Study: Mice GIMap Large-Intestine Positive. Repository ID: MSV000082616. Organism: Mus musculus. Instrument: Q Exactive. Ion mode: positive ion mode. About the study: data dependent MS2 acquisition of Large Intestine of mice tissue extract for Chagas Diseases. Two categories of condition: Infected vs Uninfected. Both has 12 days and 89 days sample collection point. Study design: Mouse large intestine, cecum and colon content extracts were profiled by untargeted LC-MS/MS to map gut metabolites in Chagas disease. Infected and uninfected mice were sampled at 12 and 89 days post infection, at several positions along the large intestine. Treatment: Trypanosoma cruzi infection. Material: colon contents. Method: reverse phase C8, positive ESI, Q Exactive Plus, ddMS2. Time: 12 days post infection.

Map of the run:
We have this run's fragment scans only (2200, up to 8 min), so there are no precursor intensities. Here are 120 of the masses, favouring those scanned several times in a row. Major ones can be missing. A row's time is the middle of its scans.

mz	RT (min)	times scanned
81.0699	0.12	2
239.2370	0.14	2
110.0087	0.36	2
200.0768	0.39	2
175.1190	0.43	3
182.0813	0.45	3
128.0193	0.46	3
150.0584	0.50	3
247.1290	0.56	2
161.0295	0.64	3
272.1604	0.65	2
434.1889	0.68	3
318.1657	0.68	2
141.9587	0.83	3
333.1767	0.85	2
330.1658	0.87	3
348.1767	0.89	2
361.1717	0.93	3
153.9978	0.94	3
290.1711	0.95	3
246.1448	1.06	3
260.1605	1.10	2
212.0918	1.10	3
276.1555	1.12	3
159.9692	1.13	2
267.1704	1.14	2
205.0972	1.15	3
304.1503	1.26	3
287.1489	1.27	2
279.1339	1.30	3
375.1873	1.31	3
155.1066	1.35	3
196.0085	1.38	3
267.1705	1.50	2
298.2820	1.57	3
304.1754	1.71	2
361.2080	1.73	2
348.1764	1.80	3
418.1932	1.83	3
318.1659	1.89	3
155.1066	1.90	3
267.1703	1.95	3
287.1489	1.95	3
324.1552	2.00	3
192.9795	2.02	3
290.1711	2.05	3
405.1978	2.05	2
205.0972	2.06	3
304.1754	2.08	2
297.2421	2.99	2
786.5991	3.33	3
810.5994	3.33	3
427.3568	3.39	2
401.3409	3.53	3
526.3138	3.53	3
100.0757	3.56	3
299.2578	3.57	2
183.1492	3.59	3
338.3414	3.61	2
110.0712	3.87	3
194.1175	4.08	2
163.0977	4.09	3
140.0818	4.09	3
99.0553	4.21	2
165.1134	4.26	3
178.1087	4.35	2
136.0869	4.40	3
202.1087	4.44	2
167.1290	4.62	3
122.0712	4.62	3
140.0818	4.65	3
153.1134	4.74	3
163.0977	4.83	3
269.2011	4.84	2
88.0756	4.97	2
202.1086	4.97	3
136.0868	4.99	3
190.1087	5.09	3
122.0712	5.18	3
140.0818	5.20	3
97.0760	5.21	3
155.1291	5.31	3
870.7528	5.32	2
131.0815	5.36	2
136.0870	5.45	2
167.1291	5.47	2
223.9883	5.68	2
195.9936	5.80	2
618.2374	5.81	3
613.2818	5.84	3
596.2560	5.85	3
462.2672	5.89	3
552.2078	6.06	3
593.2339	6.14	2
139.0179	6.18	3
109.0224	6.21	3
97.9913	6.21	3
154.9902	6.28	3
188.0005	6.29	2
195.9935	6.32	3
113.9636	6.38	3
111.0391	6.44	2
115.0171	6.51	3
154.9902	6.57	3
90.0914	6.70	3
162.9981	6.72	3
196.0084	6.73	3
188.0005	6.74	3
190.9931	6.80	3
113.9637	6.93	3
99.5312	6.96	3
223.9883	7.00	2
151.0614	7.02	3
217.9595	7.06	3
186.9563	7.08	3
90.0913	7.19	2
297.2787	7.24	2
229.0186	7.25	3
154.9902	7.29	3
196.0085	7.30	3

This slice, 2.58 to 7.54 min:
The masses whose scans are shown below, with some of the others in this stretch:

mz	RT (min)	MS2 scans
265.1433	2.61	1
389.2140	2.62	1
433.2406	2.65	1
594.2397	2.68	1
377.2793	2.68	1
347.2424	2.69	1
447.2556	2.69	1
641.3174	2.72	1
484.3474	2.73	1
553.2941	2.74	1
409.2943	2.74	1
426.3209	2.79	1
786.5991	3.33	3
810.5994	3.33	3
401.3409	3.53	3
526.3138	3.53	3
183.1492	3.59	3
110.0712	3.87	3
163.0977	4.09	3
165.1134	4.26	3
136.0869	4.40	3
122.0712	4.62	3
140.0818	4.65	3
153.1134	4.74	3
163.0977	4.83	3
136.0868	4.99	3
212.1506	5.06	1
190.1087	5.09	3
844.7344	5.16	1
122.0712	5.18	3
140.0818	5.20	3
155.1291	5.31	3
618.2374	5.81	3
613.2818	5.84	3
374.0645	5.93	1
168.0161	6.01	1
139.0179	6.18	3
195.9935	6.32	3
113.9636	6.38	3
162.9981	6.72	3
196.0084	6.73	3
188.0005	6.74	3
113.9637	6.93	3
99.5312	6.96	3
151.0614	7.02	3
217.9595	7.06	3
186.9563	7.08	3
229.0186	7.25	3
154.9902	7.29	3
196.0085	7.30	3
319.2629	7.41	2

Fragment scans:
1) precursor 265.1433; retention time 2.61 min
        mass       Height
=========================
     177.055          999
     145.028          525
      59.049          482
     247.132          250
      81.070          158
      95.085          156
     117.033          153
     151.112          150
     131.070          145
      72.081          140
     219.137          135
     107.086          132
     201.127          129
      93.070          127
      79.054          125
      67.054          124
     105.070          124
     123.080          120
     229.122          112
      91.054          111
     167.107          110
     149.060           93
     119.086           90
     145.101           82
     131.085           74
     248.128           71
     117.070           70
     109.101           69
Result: Ion formula C15H21O4+; adduct and structure open.
Peak formulas, by exact mass: 59.049 = C3H7O+; 67.054 = C5H7+; 79.054 = C6H7+; 81.070 = C6H9+; 91.054 = C7H7+; 93.070 = C7H9+; 95.085 = C7H11+; 105.070 = C8H9+; 107.086 = C8H11+; 109.101 = C8H13+; 117.033 = C8H5O+; 117.070 = C9H9+; 119.086 = C9H11+; 123.080 = C8H11O+; 131.070 = C6H11O3+; 131.085 = C10H11+; 145.028 = C9H5O2+; 145.101 = C11H13+; 149.060 = C9H9O2+; 151.112 = C10H15O+; 167.107 = C10H15O2+ (C5H6O2 lost); 177.055 = C10H9O3+ (C5H12O lost); 201.127 = C14H17O+ (CH2O2 + H2O lost); 219.137 = C14H19O2+ (CH2O2 lost); 229.122 = C15H17O2+ (2 H2O lost); 247.132 = C15H19O3+ (H2O lost)

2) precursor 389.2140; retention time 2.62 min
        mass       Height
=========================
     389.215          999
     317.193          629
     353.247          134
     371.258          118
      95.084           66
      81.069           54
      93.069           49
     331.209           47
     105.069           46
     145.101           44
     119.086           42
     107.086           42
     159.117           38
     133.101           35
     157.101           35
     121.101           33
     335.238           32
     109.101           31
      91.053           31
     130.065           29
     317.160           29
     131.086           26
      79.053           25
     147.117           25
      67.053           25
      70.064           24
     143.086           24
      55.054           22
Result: Likely formula C17H34O8 ([M+Na]+, ion C17H34NaO8+). This ion alone may not settle the call.
Peak formulas, by exact mass: 107.086 = C8H11+; 109.101 = C8H13+; 119.086 = C9H11+; 121.101 = C9H13+; 131.086 = C10H11+; 133.101 = C10H13+; 145.101 = C11H13+; 157.101 = C12H13+; 159.117 = C12H15+; 317.193 = C14H30NaO6+ (C3H4O2 lost); 331.209 = C15H32NaO6+ (C2H2O2 lost); 389.215 = C17H34NaO8+ precursor

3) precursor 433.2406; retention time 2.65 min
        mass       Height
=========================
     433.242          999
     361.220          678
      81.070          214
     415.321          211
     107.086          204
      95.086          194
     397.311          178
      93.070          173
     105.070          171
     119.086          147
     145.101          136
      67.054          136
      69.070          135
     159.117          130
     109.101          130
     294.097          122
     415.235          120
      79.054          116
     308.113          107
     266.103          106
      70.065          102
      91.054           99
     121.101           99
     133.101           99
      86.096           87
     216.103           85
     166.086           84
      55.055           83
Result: Best ion formula, uncertain: C17H33N6O7+. This ion alone may not settle the call.
Peak formulas, by exact mass: 55.055 = C4H7+; 67.054 = C5H7+; 69.070 = C5H9+; 70.065 = C4H8N+; 79.054 = C6H7+; 81.070 = C6H9+; 86.096 = C5H12N+; 91.054 = C7H7+; 93.070 = C7H9+; 95.086 = C7H11+; 105.070 = C8H9+; 107.086 = C8H11+; 109.101 = C8H13+; 119.086 = C9H11+; 121.101 = C9H13+; 133.101 = C10H13+; 145.101 = C11H13+; 159.117 = C12H15+; 166.086 = C9H12NO2+; 216.103 = C13H14NO2+; 361.220 = C14H29N6O5+ (C3H4O2 lost); 433.242 = C17H33N6O7+ precursor

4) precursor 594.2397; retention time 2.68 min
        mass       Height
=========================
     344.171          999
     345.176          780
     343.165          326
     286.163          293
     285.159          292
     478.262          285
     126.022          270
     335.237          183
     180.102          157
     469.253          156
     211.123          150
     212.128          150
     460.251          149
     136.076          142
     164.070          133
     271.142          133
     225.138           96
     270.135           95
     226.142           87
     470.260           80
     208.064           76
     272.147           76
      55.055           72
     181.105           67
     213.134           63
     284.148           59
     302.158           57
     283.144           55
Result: Likely formula C26H43NO10S2 ([M+H]+, ion C26H44NO10S2+).
Peak formulas, by exact mass: 55.055 = C4H7+; 126.022 = C2H8NO3S+; 136.076 = C8H10NO+; 164.070 = C9H10NO2+; 180.102 = C10H14NO2+; 208.064 = C7H14NO4S+; 212.128 = C11H18NO3+; 270.135 = C14H24NS2+; 272.147 = C17H22NS+; 284.148 = C14H22NO5+; 286.163 = C18H24NS+; 302.158 = C18H24NOS+; 335.237 = C24H31O+; 345.176 = C13H29O10+

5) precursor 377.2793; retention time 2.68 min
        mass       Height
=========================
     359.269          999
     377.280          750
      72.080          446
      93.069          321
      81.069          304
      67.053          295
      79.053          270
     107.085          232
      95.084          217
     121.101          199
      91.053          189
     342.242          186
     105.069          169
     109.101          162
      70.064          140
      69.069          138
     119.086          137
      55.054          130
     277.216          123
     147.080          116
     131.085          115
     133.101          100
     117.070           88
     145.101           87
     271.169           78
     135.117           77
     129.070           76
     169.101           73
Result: Ion formula C22H37N2O3+; adduct and structure open. A better scan would help confirm this.
Peak formulas, by exact mass: 55.054 = C4H7+; 67.053 = C5H7+; 69.069 = C5H9+; 70.064 = C4H8N+; 107.085 = C8H11+; 109.101 = C8H13+; 117.070 = C9H9+; 119.086 = C9H11+; 121.101 = C9H13+; 129.070 = C10H9+; 131.085 = C10H11+; 133.101 = C10H13+; 135.117 = C10H15+; 145.101 = C11H13+; 147.080 = C10H11O+; 169.101 = C13H13+; 277.216 = C18H29O2+; 342.242 = C22H32NO2+ (H2O + NH3 lost); 359.269 = C22H35N2O2+ (H2O lost); 377.280 = C22H37N2O3+ precursor

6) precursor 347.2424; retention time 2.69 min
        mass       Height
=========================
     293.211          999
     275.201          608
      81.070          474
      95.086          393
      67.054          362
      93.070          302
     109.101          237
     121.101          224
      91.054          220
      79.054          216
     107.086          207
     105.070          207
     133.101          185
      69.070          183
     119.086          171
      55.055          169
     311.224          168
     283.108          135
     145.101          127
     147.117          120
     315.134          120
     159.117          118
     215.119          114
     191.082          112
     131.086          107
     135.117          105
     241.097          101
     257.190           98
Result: Likely formula C18H34O6 ([M+H]+, ion C18H35O6+). Class: Fatty Acyls.
Peak formulas, by exact mass: 55.055 = C4H7+; 67.054 = C5H7+; 69.070 = C5H9+; 79.054 = C6H7+; 81.070 = C6H9+; 91.054 = C7H7+; 93.070 = C7H9+; 95.086 = C7H11+; 105.070 = C8H9+; 107.086 = C8H11+; 109.101 = C8H13+; 119.086 = C9H11+; 121.101 = C9H13+; 131.086 = C10H11+; 133.101 = C10H13+; 135.117 = C10H15+; 145.101 = C11H13+; 147.117 = C11H15+; 159.117 = C12H15+; 257.190 = C18H25O+; 275.201 = C18H27O2+; 293.211 = C18H29O3+ (3 H2O lost)

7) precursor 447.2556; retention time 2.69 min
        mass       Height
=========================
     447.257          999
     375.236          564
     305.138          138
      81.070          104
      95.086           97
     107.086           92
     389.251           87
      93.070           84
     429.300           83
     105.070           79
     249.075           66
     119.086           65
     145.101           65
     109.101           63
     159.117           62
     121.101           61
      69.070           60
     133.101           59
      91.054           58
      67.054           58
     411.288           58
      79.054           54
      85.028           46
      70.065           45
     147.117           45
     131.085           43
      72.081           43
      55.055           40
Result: Low-mass fragments fit 159.117 C12H15+, 147.117 C11H15+, 145.101 C11H13+, 133.101 C10H13+, 131.085 C10H11+, 121.101 C9H13+, 119.086 C9H11+, 109.101 C8H13+, 107.086 C8H11+, 105.070 C8H9+, 95.086 C7H11+, 93.070 C7H9+, 91.054 C7H7+, 85.028 C4H5O2+, 81.070 C6H9+, 79.054 C6H7+, 72.081 C4H10N+, 70.065 C4H8N+, 69.070 C5H9+, 67.054 C5H7+, 55.055 C4H7+.

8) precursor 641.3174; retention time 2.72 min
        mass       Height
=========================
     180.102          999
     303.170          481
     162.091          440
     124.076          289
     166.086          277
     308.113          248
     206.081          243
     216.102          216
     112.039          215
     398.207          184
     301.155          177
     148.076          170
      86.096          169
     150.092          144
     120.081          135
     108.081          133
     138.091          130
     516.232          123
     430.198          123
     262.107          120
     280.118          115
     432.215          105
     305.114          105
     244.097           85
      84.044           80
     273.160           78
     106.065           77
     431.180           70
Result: Best ion formula, uncertain: C33H45N4O9+. This ion alone may not settle the call.
Peak formulas, by exact mass: 84.044 = C4H6NO+; 86.096 = C5H12N+; 106.065 = C7H8N+; 108.081 = C7H10N+; 112.039 = C5H6NO2+; 120.081 = C8H10N+; 124.076 = C7H10NO+; 138.091 = C8H12NO+; 148.076 = C9H10NO+; 150.092 = C9H12NO+; 162.091 = C10H12NO+; 166.086 = C9H12NO2+; 180.102 = C10H14NO2+; 206.081 = C11H12NO3+; 216.102 = C13H14NO2+; 244.097 = C14H14NO3+; 262.107 = C14H16NO4+; 273.160 = C16H21N2O2+; 280.118 = C14H18NO5+; 301.155 = C17H21N2O3+; 303.170 = C17H23N2O3+; 305.114 = C15H17N2O5+; 308.113 = C15H18NO6+; 398.207 = C22H28N3O4+; 430.198 = C22H28N3O6+; 431.180 = C22H27N2O7+; 516.232 = C26H34N3O8+

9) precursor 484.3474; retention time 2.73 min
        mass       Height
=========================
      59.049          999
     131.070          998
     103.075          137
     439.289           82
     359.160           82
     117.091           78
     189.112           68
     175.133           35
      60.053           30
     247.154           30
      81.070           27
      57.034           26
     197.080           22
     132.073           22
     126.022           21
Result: Best ion formula, uncertain: C23H50NO9+.
Peak formulas, by exact mass: 59.049 = C3H7O+; 103.075 = C5H11O2+; 117.091 = C6H13O2+; 131.070 = C6H11O3+; 189.112 = C9H17O4+; 439.289 = C21H43O9+ (C2H7N lost)

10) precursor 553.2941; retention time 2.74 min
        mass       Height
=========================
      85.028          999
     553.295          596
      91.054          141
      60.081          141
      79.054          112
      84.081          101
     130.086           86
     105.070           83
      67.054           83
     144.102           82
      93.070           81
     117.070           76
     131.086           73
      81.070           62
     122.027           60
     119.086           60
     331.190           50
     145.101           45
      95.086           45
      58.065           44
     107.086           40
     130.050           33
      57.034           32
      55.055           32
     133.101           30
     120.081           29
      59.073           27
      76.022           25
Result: Ranked ion formulas (unconfirmed): C28H45N2O7S+ 0.64. Under C28H45N2O7S+: peaks explained: 331.190 C20H27O4+, 145.101 C11H13+, 144.102 C7H14NO2+, 131.086 C10H11+, 130.086 C6H12NO2+, 122.027 C3H8NO2S+, 119.086 C9H11+, 117.070 C9H9+, 105.070 C8H9+, 95.086 C7H11+, 93.070 C7H9+, 91.054 C7H7+, 85.028 C4H5O2+, 84.081 C5H10N+, 81.070 C6H9+, 79.054 C6H7+, 67.054 C5H7+, 60.081 C3H10N+, 58.065 C3H8N+.

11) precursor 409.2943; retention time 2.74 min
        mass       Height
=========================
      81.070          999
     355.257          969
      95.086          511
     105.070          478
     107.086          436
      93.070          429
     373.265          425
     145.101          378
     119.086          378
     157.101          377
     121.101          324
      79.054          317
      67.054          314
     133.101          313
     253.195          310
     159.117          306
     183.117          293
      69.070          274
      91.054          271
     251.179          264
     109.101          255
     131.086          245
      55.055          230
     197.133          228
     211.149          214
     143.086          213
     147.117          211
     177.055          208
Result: Low-mass fragments fit 159.117 C12H15+, 157.101 C12H13+, 147.117 C11H15+, 145.101 C11H13+, 143.086 C11H11+, 133.101 C10H13+, 131.086 C10H11+, 121.101 C9H13+, 119.086 C9H11+, 109.101 C8H13+, 107.086 C8H11+, 105.070 C8H9+, 95.086 C7H11+, 93.070 C7H9+, 91.054 C7H7+, 81.070 C6H9+, 79.054 C6H7+, 69.070 C5H9+, 67.054 C5H7+, 55.055 C4H7+.

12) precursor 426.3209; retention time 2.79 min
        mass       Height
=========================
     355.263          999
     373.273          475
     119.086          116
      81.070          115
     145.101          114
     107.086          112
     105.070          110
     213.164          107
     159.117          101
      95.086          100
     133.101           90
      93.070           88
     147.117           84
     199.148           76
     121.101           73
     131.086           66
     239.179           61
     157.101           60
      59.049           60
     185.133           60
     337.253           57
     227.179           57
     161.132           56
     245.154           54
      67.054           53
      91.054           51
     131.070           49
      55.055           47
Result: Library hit: cholic acid; C24H40O5; [M+NH4]+; CC(CCC(=O)O)C1CCC2C3C(O)CC4CC(O)CCC4(C)C3CC(O)C12C.
Peak formulas, by exact mass: 55.055 = C4H7+; 67.054 = C5H7+; 81.070 = C6H9+; 91.054 = C7H7+; 93.070 = C7H9+; 95.086 = C7H11+; 105.070 = C8H9+; 107.086 = C8H11+; 119.086 = C9H11+; 121.101 = C9H13+; 131.086 = C10H11+; 133.101 = C10H13+; 145.101 = C11H13+; 147.117 = C11H15+; 157.101 = C12H13+; 159.117 = C12H15+; 161.132 = C12H17+; 185.133 = C14H17+; 199.148 = C15H19+; 213.164 = C16H21+; 227.179 = C17H23+; 337.253 = C24H33O+; 355.263 = C24H35O2+; 373.273 = C24H37O3+ (2 H2O + NH3 lost)

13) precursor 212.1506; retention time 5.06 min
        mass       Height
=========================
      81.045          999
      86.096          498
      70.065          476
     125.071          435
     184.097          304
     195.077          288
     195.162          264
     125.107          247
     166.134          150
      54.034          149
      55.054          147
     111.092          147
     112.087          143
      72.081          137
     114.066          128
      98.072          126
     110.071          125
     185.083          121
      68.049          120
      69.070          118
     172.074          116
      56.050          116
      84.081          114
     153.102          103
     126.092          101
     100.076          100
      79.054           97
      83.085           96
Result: Low-mass fragments fit 166.134 C9H16N3+, 153.102 C8H13N2O+, 125.107 C7H13N2+, 125.071 C6H9N2O+, 114.066 C4H8N3O+, 112.087 C5H10N3+, 111.092 C6H11N2+, 110.071 C5H8N3+, 98.072 C4H8N3+, 81.045 C4H5N2+. Ranked ion formulas (unconfirmed): C9H18N5O+ 0.49.

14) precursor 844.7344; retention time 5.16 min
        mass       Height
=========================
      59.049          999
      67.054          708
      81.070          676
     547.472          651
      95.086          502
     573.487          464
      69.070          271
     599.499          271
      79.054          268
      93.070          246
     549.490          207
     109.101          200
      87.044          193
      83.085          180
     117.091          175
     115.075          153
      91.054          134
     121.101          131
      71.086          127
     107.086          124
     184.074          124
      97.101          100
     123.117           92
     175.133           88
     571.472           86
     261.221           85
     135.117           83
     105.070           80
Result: Best ion formula, uncertain: C53H98NO6+.
Peak formulas, by exact mass: 59.049 = C3H7O+; 67.054 = C5H7+; 69.070 = C5H9+; 71.086 = C5H11+; 79.054 = C6H7+; 81.070 = C6H9+; 83.085 = C6H11+; 87.044 = C4H7O2+; 91.054 = C7H7+; 93.070 = C7H9+; 95.086 = C7H11+; 97.101 = C7H13+; 105.070 = C8H9+; 107.086 = C8H11+; 109.101 = C8H13+; 115.075 = C6H11O2+; 117.091 = C6H13O2+; 121.101 = C9H13+; 123.117 = C9H15+; 135.117 = C10H15+; 175.133 = C9H19O3+; 261.221 = C18H29O+; 547.472 = C35H63O4+; 549.490 = C35H65O4+; 571.472 = C37H63O4+; 573.487 = C37H65O4+

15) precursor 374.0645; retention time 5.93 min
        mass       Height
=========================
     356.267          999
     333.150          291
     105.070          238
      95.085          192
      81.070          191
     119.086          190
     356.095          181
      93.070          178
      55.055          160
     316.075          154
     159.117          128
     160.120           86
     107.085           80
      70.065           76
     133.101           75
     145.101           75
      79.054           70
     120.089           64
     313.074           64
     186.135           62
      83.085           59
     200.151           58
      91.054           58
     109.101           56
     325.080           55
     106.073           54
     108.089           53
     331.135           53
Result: Low-mass fragments fit 159.117 C12H15+, 145.101 C11H13+, 133.101 C10H13+, 119.086 C9H11+, 109.101 C8H13+, 107.085 C8H11+, 105.070 C8H9+, 95.085 C7H11+, 93.070 C7H9+, 91.054 C7H7+, 83.085 C6H11+, 81.070 C6H9+, 79.054 C6H7+, 70.065 C4H8N+, 55.055 C4H7+.

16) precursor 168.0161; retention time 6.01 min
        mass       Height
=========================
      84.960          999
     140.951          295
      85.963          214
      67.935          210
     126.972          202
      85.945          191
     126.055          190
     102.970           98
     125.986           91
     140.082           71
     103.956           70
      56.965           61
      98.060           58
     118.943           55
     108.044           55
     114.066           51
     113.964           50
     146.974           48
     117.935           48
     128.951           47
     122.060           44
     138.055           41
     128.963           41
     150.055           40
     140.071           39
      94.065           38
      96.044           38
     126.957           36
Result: Reads as inorganic or metal-containing ion.

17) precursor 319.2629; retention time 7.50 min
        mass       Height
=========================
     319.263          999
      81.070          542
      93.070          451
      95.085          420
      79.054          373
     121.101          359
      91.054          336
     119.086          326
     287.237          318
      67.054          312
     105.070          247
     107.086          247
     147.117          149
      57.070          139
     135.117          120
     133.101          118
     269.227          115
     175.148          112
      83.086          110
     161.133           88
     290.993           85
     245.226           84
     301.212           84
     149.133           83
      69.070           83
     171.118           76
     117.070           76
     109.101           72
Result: Tentatively the lipid FA 20:3;O methyl ester (C21H36O3, [M+H-H2O]+).
Peak formulas, by exact mass: 57.070 = C4H9+; 67.054 = C5H7+; 69.070 = C5H9+; 79.054 = C6H7+; 81.070 = C6H9+; 83.086 = C6H11+; 91.054 = C7H7+; 93.070 = C7H9+; 95.085 = C7H11+; 105.070 = C8H9+; 107.086 = C8H11+; 109.101 = C8H13+; 117.070 = C9H9+; 119.086 = C9H11+; 121.101 = C9H13+; 133.101 = C10H13+; 135.117 = C10H15+; 147.117 = C11H15+; 149.133 = C11H17+; 161.133 = C12H17+; 171.118 = C13H15+; 175.148 = C13H19+; 245.226 = C18H29+ (C3H6O2 lost); 269.227 = C20H29+; 287.237 = C20H31O+ (CH4O lost); 319.263 = C21H35O2+ precursor

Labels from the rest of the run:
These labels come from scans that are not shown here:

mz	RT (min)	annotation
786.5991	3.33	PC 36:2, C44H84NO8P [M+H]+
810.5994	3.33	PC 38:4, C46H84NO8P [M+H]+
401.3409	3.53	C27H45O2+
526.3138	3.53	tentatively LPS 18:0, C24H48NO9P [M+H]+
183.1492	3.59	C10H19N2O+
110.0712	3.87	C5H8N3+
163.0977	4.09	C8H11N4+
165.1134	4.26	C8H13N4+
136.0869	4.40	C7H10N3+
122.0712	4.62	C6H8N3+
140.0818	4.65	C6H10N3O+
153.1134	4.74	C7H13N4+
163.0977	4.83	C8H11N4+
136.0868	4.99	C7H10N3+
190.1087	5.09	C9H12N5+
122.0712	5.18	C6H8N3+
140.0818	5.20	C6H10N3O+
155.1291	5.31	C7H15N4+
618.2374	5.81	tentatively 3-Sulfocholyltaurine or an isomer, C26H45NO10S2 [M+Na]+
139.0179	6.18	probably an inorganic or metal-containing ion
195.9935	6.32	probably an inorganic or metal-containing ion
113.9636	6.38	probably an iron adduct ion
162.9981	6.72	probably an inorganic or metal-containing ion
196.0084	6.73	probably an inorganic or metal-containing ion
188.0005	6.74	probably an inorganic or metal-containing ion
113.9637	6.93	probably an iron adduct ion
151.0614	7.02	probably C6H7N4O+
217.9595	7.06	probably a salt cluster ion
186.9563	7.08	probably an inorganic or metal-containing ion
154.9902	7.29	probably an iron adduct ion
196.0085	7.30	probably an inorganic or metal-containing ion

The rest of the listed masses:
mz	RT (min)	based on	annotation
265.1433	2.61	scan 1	C15H21O4+
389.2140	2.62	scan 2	probably C17H34O8 [M+Na]+
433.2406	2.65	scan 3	tentatively C17H33N6O7+
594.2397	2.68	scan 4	probably C26H43NO10S2 [M+H]+
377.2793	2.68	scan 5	probably C22H37N2O3+
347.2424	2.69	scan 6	probably C18H34O6 [M+H]+
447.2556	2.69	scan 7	unassigned
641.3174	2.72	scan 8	tentatively C33H45N4O9+
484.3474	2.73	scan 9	tentatively C23H50NO9+
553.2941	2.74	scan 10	unassigned
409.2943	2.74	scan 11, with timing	probably [M+H]+ of the molecule that gives 426.3209 (putatively cholic acid)
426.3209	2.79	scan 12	putatively cholic acid, C24H40O5 [M+NH4]+
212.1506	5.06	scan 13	unassigned
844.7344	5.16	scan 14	tentatively C53H98NO6+
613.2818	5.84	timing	probably [M+NH4]+ of the molecule that gives 618.2374 (tentatively 3-Sulfocholyltaurine or an isomer)
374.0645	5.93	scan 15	unassigned
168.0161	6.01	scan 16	probably an inorganic or metal-containing ion
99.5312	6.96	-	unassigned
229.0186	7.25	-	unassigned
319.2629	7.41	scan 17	tentatively FA 20:3;O methyl ester, C21H36O3 [M+H-H2O]+

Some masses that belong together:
- At 2.79 min, 2 masses probably come from one molecule, putatively cholic acid (C24H40O5): 426.3209 [M+NH4]+ and 409.2943 [M+H]+.
- At 5.81 min, 2 masses probably come from one molecule, tentatively 3-Sulfocholyltaurine or an isomer (C26H45NO10S2): 618.2374 [M+Na]+ and 613.2818 [M+NH4]+.